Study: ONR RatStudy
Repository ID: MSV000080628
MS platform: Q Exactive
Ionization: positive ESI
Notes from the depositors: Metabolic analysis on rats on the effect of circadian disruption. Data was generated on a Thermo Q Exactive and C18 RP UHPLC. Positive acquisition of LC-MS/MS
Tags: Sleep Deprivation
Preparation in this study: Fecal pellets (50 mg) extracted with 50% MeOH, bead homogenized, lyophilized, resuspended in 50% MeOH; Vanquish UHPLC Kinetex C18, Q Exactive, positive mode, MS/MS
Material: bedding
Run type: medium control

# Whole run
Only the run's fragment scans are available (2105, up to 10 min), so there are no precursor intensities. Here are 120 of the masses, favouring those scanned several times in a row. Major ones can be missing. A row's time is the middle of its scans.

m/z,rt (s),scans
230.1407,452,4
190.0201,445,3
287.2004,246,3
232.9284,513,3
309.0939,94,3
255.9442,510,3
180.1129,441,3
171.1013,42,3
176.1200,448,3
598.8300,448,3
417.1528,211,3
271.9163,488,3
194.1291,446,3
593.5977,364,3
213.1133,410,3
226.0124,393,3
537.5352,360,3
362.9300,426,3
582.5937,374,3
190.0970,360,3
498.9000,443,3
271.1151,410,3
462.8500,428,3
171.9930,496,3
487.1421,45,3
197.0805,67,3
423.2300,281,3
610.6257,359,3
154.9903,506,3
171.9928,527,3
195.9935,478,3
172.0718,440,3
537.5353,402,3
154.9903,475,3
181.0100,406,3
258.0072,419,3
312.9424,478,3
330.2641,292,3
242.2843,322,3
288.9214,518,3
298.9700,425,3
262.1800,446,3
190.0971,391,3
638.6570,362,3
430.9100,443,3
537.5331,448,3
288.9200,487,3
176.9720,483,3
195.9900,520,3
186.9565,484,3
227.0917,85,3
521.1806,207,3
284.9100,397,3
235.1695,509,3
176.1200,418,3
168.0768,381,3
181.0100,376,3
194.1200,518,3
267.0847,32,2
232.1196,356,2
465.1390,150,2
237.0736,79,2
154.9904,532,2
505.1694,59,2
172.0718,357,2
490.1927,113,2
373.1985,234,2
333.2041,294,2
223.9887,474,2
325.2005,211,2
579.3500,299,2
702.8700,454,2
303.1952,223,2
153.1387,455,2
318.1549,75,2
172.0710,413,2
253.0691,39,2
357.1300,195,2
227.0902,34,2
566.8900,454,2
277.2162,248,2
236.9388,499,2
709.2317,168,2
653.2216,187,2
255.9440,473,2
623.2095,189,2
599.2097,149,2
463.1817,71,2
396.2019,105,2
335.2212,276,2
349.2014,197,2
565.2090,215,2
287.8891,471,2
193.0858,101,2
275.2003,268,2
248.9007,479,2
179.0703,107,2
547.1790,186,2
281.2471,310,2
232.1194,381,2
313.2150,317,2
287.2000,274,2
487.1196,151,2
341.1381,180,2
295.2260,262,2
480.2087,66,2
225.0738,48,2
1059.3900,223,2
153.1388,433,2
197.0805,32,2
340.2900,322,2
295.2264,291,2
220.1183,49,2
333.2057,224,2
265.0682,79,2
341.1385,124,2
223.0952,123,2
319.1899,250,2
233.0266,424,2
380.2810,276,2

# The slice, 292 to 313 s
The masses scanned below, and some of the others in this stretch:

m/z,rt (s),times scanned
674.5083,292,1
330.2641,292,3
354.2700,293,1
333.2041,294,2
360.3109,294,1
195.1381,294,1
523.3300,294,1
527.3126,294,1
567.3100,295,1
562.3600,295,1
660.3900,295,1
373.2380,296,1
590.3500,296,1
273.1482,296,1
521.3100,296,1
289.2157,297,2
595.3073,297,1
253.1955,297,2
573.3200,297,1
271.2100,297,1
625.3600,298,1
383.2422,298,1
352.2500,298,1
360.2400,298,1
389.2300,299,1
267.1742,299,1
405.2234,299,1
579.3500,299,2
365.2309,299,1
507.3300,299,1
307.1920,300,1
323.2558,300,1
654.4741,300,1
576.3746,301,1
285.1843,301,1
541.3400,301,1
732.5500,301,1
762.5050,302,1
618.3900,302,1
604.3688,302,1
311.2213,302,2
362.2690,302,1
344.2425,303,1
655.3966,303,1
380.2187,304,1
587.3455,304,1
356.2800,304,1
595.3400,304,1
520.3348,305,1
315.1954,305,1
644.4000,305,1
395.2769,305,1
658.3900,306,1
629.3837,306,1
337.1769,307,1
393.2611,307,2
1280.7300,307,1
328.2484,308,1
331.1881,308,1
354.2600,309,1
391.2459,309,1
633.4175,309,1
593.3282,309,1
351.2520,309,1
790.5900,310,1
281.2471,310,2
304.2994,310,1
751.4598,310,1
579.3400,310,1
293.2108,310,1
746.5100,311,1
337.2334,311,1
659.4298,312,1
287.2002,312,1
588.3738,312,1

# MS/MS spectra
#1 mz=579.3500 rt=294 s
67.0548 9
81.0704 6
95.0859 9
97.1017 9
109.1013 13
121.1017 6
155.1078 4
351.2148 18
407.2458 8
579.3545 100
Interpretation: Low-mass fragments fit 155.1078 C9H15O2+, 121.1017 C9H13+, 109.1013 C8H13+, 97.1017 C7H13+, 95.0859 C7H11+, 81.0704 C6H9+, 67.0548 C5H7+. Tentative formulas, best first: C32H51O9+ 0.14. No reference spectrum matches.

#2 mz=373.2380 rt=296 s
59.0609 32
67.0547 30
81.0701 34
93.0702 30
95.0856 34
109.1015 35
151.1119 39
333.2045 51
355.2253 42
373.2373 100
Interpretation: Tentative composition C23H33O4+. Estimated probability 0.86.
Fragment ions:
- 67.0547 = C5H7+
- 81.0701 = C6H9+
- 93.0702 = C7H9+
- 95.0856 = C7H11+
- 109.1015 = C8H13+
- 151.1119 = C10H15O+
- 333.2045 = C20H29O4+ (C3H4 lost)
- 355.2253 = C23H31O3+ (H2O lost)
- 373.2373 = C23H33O4+ (precursor)

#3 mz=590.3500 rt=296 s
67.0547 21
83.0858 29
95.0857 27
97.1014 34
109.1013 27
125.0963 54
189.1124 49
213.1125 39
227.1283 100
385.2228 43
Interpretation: Low-mass fragments fit 109.1013 C8H13+, 97.1014 C7H13+, 95.0857 C7H11+, 83.0858 C6H11+, 67.0547 C5H7+. No formula scored well. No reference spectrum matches.

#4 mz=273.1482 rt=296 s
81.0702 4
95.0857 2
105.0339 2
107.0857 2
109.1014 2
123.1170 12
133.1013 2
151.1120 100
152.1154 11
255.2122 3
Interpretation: C17H21O3+; most likely C17H20O3 as [M+H]+. No structure assigned. Estimated probability 0.94.
Fragment ions:
- 123.1170 = C9H15+
- 151.1120 = C10H15O+
Possible structures for C17H20O3 [M+H]+ (probability):
- (4,7,7-trimethyl-5-oxo-2-bicyclo[2.2.1]heptanyl) benzoate, CC12CC(OC(=O)c3ccccc3)C(CC1=O)C2(C)C 7%
- CC12CCC(C(OC(=O)c3ccccc3)C1=O)C2(C)C (in silico) 6%
- CC12CCC(CC1=O)C2(C)COC(=O)c1ccccc1 5%
- CC1(C)C2CCC1(COC(=O)c1ccccc1)C(=O)C2 5%
- none of these 77%

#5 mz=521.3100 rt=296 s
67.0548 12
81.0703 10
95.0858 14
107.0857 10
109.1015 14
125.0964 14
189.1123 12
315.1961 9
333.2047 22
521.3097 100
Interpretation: Low-mass fragments fit 109.1015 C8H13+, 107.0857 C8H11+, 95.0858 C7H11+, 81.0703 C6H9+, 67.0548 C5H7+. Tentative formulas, best first: C29H45O8+ 0.48. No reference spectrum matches.

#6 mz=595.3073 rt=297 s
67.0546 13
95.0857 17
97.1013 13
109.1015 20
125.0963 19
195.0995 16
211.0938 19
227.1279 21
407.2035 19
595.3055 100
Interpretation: Low-mass fragments fit 109.1015 C8H13+, 97.1013 C7H13+, 95.0857 C7H11+, 67.0546 C5H7+. Tentative formulas, best first: C29H48NaO11+ 0.11. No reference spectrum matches.

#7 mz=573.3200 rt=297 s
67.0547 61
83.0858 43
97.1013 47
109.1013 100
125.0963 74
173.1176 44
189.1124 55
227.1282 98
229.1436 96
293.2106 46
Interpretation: Low-mass fragments fit 109.1013 C8H13+, 97.1013 C7H13+, 83.0858 C6H11+, 67.0547 C5H7+. Tentative formulas, best first: C29H50O9P+ 0.24. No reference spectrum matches.

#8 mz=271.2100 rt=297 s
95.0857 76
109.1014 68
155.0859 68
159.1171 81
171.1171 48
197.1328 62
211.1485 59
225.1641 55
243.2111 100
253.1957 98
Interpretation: Low-mass fragments fit 109.1014 C8H13+, 95.0857 C7H11+. No formula scored well. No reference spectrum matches.

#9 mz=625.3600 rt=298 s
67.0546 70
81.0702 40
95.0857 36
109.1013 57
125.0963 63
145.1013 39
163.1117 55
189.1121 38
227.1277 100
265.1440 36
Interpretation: C33H53O11+; most likely C33H52O11 as [M+H]+. No structure assigned. Estimated probability 0.82.
Fragment ions:
- 67.0546 = C5H7+
- 81.0702 = C6H9+
- 95.0857 = C7H11+
- 109.1013 = C8H13+
- 125.0963 = C8H13O+
- 145.1013 = C11H13+
- 163.1117 = C11H15O+
- 189.1121 = C9H17O4+
- 227.1277 = C12H19O4+
- 265.1440 = C15H21O4+

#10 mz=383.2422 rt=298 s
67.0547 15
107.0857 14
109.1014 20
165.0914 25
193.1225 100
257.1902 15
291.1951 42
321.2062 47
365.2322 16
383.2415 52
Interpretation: Tentative composition C21H35O6+. Another ion of the same compound would help confirm this. Estimated probability 0.77.
Fragment ions:
- 67.0547 = C5H7+
- 107.0857 = C8H11+
- 109.1014 = C8H13+
- 165.0914 = C10H13O2+
- 193.1225 = C12H17O2+
- 257.1902 = C18H25O+
- 291.1951 = C18H27O3+ (C3H8O3 lost)
- 321.2062 = C19H29O4+ (C2H6O2 lost)
- 365.2322 = C21H33O5+ (H2O lost)
- 383.2415 = C21H35O6+ (precursor)

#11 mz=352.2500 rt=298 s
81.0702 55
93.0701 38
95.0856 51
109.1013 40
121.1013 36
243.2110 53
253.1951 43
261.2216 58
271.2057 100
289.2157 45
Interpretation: Tentative composition C20H34NO4+. A better scan would help confirm this. Estimated probability 0.69.
Fragment ions:
- 81.0702 = C6H9+
- 93.0701 = C7H9+
- 95.0856 = C7H11+
- 109.1013 = C8H13+
- 121.1013 = C9H13+
- 243.2110 = C18H27+
- 253.1951 = C19H25+
- 261.2216 = C18H29O+ (C2H5NO3 lost)
- 271.2057 = C19H27O+
- 289.2157 = C19H29O2+ (CH5NO2 lost)

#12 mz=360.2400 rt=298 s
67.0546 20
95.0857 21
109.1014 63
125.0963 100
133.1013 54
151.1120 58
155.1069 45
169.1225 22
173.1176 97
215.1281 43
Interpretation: Composition C18H34NO6+; not identified further. Estimated probability 0.96.
Fragment ions:
- 67.0546 = C5H7+
- 95.0857 = C7H11+
- 109.1014 = C8H13+
- 125.0963 = C8H13O+
- 133.1013 = C10H13+
- 151.1120 = C10H15O+
- 155.1069 = C9H15O2+
- 169.1225 = C10H17O2+
- 173.1176 = C9H17O3+
- 215.1281 = C11H19O4+

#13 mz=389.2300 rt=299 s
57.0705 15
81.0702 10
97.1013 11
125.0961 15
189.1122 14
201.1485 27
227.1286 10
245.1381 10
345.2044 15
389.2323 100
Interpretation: Tentative composition C21H34NaO5+. Estimated probability 0.59.
Fragment ions:
- 57.0705 = C4H9+
- 81.0702 = C6H9+
- 97.1013 = C7H13+
- 125.0961 = C8H13O+
- 189.1122 = C9H17O4+
- 201.1485 = C11H21O3+
- 227.1286 = C12H19O4+
- 245.1381 = C12H21O5+
- 389.2323 = C21H34NaO5+ (precursor)

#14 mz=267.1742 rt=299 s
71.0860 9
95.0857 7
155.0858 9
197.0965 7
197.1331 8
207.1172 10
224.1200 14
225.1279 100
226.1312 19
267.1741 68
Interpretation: Composition C19H23O+; not identified further. Estimated probability 1.00.
Fragment ions:
- 71.0860 = C5H11+
- 95.0857 = C7H11+
- 155.0858 = C12H11+
- 197.0965 = C14H13O+ (C5H10 lost)
- 197.1331 = C15H17+ (C4H6O lost)
- 207.1172 = C16H15+ (C3H8O lost)
- 224.1200 = C16H16O+•
- 225.1279 = C16H17O+ (C3H6 lost)
- 267.1741 = C19H23O+ (precursor)

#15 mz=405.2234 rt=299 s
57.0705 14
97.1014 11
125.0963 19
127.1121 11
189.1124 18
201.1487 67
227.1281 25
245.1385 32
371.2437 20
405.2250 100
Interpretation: Low-mass fragments fit 97.1014 C7H13+, 57.0705 C4H9+. Tentative formulas, best first: C18H33N2O8+ 0.19. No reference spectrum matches.

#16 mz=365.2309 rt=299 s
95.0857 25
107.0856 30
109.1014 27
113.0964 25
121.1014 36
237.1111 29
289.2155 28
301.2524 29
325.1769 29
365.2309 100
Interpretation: Tentative composition C21H33O5+. Estimated probability 0.83.
Fragment ions:
- 95.0857 = C7H11+
- 107.0856 = C8H11+
- 109.1014 = C8H13+
- 113.0964 = C7H13O+
- 121.1014 = C9H13+
- 237.1111 = C13H17O4+
- 289.2155 = C19H29O2+ (C2H4O3 lost)
- 365.2309 = C21H33O5+ (precursor)

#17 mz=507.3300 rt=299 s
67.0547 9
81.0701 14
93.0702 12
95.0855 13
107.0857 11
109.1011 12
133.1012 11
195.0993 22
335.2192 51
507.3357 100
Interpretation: Low-mass fragments fit 133.1012 C10H13+, 109.1011 C8H13+, 107.0857 C8H11+, 95.0855 C7H11+, 93.0702 C7H9+, 81.0701 C6H9+, 67.0547 C5H7+. No formula scored well. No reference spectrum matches.

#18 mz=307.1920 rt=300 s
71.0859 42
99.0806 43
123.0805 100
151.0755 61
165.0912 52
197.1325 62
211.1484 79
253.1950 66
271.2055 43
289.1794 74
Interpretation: Tentative composition C18H27O4+. A better scan would help confirm this. Estimated probability 0.85.
Fragment ions:
- 71.0859 = C5H11+
- 99.0806 = C6H11O+
- 123.0805 = C8H11O+
- 151.0755 = C9H11O2+
- 165.0912 = C10H13O2+
- 197.1325 = C15H17+
- 211.1484 = C16H19+
- 289.1794 = C18H25O3+ (H2O lost)

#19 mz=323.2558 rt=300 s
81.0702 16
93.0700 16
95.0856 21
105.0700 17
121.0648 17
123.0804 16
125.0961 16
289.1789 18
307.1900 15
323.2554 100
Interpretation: Low-mass fragments fit 105.0700 C8H9+, 95.0856 C7H11+, 93.0700 C7H9+, 81.0702 C6H9+. No formula scored well. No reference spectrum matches.

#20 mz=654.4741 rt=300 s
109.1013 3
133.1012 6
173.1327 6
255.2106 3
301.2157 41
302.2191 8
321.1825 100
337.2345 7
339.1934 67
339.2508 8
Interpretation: Low-mass fragments fit 173.1327 C13H17+, 133.1012 C10H13+. No formula scored well. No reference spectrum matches.

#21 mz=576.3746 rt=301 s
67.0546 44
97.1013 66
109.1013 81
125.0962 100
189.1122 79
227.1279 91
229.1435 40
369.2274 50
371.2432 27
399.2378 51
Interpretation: Tentative composition C29H54NO10+.
Fragment ions:
- 67.0546 = C5H7+
- 97.1013 = C7H13+
- 109.1013 = C8H13+
- 125.0962 = C8H13O+
- 189.1122 = C9H17O4+
- 227.1279 = C12H19O4+
- 229.1435 = C12H21O4+
- 369.2274 = C20H33O6+
- 371.2432 = C20H35O6+
- 399.2378 = C21H35O7+

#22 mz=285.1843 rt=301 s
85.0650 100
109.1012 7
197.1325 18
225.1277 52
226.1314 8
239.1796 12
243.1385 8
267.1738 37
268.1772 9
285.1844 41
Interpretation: Composition C19H25O2+; not identified further. Estimated probability 1.00.
Fragment ions:
- 85.0650 = C5H9O+
- 109.1012 = C8H13+
- 197.1325 = C15H17+ (C4H8O2 lost)
- 225.1277 = C16H17O+ (C3H8O lost)
- 239.1796 = C18H23+ (CH2O2 lost)
- 243.1385 = C16H19O2+ (C3H6 lost)
- 267.1738 = C19H23O+ (H2O lost)
- 285.1844 = C19H25O2+ (precursor)

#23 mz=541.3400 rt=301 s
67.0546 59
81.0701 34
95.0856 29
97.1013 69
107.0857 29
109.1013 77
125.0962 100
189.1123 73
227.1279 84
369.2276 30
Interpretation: Low-mass fragments fit 109.1013 C8H13+, 107.0857 C8H11+, 97.1013 C7H13+, 95.0856 C7H11+, 81.0701 C6H9+, 67.0546 C5H7+. Tentative formulas, best first: C29H49O9+ 0.17. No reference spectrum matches.

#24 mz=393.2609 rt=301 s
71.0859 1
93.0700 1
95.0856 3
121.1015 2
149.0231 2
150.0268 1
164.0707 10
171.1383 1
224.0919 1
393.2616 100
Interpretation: Low-mass fragments fit 121.1015 C9H13+, 95.0856 C7H11+, 93.0700 C7H9+, 71.0859 C5H11+. No formula scored well. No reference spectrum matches.

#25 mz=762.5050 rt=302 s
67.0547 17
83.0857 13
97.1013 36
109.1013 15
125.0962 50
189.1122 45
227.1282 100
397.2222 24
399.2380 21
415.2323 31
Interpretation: Low-mass fragments fit 109.1013 C8H13+, 97.1013 C7H13+, 83.0857 C6H11+, 67.0547 C5H7+. No formula scored well. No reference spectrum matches.

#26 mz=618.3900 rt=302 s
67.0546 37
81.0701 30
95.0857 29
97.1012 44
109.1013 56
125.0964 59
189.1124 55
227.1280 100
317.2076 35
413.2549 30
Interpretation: Low-mass fragments fit 109.1013 C8H13+, 97.1012 C7H13+, 95.0857 C7H11+, 81.0701 C6H9+, 67.0546 C5H7+. No formula scored well. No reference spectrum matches.

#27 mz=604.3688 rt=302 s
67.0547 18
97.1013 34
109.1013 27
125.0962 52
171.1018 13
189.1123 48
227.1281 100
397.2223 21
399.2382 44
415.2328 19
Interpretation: Tentative composition C30H54NO11+.
Fragment ions:
- 67.0547 = C5H7+
- 97.1013 = C7H13+
- 109.1013 = C8H13+
- 125.0962 = C8H13O+
- 171.1018 = C9H15O3+
- 189.1123 = C9H17O4+
- 227.1281 = C12H19O4+
- 397.2223 = C21H33O7+
- 399.2382 = C21H35O7+
- 415.2328 = C21H35O8+

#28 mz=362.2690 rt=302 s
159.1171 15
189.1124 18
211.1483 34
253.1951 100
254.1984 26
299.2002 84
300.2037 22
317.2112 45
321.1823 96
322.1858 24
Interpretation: C22H36NO3+; most likely C22H32O3 as [M+NH4]+. No structure assigned. Estimated probability 0.95.
Fragment ions:
- 159.1171 = C12H15+
- 253.1951 = C19H25+
- 299.2002 = C20H27O2+
- 317.2112 = C20H29O3+ (C2H7N lost)
Possible structures for C22H32O3 [M+NH4]+ (probability):
- 7beta-ethoxycallitirisic acid, CCOC1CC2C(C)(C(=O)O)CCCC2(C)c2ccc(C(C)C)cc21 23%
- CCOC(=O)C1(C)CCCC2(C)c3ccc(C(C)C)cc3C(O)CC12 7%
- none of these 70%

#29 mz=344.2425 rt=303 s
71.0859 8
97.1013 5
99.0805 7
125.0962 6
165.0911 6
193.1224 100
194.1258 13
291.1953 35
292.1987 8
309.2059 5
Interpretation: Composition C18H34NO5+; not identified further. A better scan would help confirm this. Much of the strong signal is not assigned to this ion.

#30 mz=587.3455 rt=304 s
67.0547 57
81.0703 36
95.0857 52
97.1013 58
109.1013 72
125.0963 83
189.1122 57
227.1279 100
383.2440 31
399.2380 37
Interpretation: Low-mass fragments fit 109.1013 C8H13+, 97.1013 C7H13+, 95.0857 C7H11+, 81.0703 C6H9+, 67.0547 C5H7+. No formula scored well. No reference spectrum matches.

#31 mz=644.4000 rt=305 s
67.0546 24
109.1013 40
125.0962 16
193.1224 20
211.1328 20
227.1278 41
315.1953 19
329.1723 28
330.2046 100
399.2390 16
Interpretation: Low-mass fragments fit 109.1013 C8H13+, 67.0546 C5H7+. No formula scored well. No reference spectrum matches.

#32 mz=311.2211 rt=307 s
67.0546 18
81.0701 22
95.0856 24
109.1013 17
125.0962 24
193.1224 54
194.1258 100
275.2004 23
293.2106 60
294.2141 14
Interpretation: Composition C18H31O4+; not identified further. Estimated probability 1.00.
Fragment ions:
- 67.0546 = C5H7+
- 81.0701 = C6H9+
- 95.0856 = C7H11+
- 109.1013 = C8H13+
- 125.0962 = C8H13O+
- 193.1224 = C12H17O2+
- 275.2004 = C18H27O2+ (2 H2O lost)
- 293.2106 = C18H29O3+ (H2O lost)

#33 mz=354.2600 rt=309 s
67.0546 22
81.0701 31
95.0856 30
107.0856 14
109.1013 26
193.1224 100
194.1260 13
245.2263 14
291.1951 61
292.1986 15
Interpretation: Tentative composition C18H37NNaO4+. Another ion of the same compound would help confirm this. Estimated probability 0.53.
Fragment ions:
- 67.0546 = C5H7+
- 81.0701 = C6H9+
- 95.0856 = C7H11+
- 107.0856 = C8H11+
- 109.1013 = C8H13+
- 193.1224 = C12H17O2+

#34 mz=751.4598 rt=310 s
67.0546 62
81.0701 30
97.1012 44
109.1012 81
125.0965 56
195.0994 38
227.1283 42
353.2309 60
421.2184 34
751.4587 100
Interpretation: Low-mass fragments fit 125.0965 C8H13O+, 109.1012 C8H13+, 97.1012 C7H13+, 81.0701 C6H9+, 67.0546 C5H7+. Tentative formulas, best first: C39H68NaO12+ 0.13. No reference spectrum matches.

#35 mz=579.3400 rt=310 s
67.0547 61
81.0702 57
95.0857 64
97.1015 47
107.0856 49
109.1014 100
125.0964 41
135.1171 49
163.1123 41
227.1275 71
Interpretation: Low-mass fragments fit 163.1123 C11H15O+, 135.1171 C10H15+, 109.1014 C8H13+, 107.0856 C8H11+, 97.1015 C7H13+, 95.0857 C7H11+, 81.0702 C6H9+, 67.0547 C5H7+. No formula scored well. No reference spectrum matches.

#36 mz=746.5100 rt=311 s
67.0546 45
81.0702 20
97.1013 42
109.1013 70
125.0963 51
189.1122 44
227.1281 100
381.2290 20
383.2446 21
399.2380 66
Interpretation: Low-mass fragments fit 109.1013 C8H13+, 97.1013 C7H13+, 81.0702 C6H9+, 67.0546 C5H7+. Tentative formulas, best first: C43H73NO7P+ 0.26. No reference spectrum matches.

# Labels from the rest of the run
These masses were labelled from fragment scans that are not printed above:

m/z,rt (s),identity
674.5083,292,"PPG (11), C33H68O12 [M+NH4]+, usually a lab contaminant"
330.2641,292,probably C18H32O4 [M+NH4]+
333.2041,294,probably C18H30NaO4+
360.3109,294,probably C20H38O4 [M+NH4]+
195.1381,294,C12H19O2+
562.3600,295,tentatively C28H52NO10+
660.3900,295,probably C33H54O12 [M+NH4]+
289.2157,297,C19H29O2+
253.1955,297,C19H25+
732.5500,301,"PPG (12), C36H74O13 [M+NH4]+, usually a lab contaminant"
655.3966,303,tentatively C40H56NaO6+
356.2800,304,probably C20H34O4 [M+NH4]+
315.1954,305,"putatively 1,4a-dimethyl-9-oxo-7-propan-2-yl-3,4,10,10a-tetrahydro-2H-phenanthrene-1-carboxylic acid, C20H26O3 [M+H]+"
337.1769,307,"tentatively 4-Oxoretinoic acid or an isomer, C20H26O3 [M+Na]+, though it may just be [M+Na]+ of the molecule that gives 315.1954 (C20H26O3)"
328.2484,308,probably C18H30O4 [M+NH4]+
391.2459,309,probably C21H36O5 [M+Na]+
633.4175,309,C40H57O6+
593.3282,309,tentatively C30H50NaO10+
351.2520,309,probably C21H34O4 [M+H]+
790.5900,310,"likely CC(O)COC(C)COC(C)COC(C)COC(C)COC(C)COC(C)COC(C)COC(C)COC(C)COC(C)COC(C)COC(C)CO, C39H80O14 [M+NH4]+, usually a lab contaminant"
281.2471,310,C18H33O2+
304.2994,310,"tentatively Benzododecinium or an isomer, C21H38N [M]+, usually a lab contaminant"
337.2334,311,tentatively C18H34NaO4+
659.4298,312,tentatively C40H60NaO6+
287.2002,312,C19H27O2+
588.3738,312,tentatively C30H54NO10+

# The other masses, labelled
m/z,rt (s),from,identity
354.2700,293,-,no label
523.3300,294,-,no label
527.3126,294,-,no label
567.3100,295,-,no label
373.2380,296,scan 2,tentatively C23H33O4+
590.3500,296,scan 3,no label
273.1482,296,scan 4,probably C17H20O3 [M+H]+
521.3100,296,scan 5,no label
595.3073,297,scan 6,no label
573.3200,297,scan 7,no label
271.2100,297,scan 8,no label
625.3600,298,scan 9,probably C33H52O11 [M+H]+
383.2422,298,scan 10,tentatively C21H35O6+
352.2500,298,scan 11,tentatively C20H34NO4+
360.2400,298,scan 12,C18H34NO6+
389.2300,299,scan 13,tentatively C21H34NaO5+
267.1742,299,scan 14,C19H23O+
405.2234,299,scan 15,no label
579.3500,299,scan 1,no label
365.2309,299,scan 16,tentatively C21H33O5+
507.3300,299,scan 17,no label
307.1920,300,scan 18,tentatively C18H27O4+
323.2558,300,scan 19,no label
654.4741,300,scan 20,no label
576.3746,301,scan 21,tentatively C29H54NO10+
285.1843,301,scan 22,C19H25O2+
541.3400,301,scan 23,no label
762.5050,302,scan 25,no label
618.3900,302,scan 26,no label
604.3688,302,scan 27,tentatively C30H54NO11+
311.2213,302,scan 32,C18H31O4+
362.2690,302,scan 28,probably C22H32O3 [M+NH4]+
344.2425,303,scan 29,probably C18H34NO5+ (the spectrum may be mixed)
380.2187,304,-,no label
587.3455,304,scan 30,no label
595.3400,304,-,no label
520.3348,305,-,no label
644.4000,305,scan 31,no label
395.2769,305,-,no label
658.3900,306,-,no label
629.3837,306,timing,probably [2M+H]+ of the molecule that gives 315.1954 (C20H26O3)
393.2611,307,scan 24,no label
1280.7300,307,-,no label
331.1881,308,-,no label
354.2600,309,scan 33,tentatively C18H37NNaO4+
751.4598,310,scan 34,no label
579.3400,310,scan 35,no label
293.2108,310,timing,probably [M+H-H2O]+ of the molecule that gives 328.2484 (C18H30O4)
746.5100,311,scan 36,no label

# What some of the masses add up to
- At 305 s, 2 masses probably come from one molecule, putatively 1,4a-dimethyl-9-oxo-7-propan-2-yl-3,4,10,10a-tetrahydro-2H-phenanthrene-1-carboxylic acid (C20H26O3): 315.1954 [M+H]+ and 629.3837 [2M+H]+.
- At 308 s, 2 masses probably come from one molecule, C18H30O4: 328.2484 [M+NH4]+ and 293.2108 [M+H-H2O]+.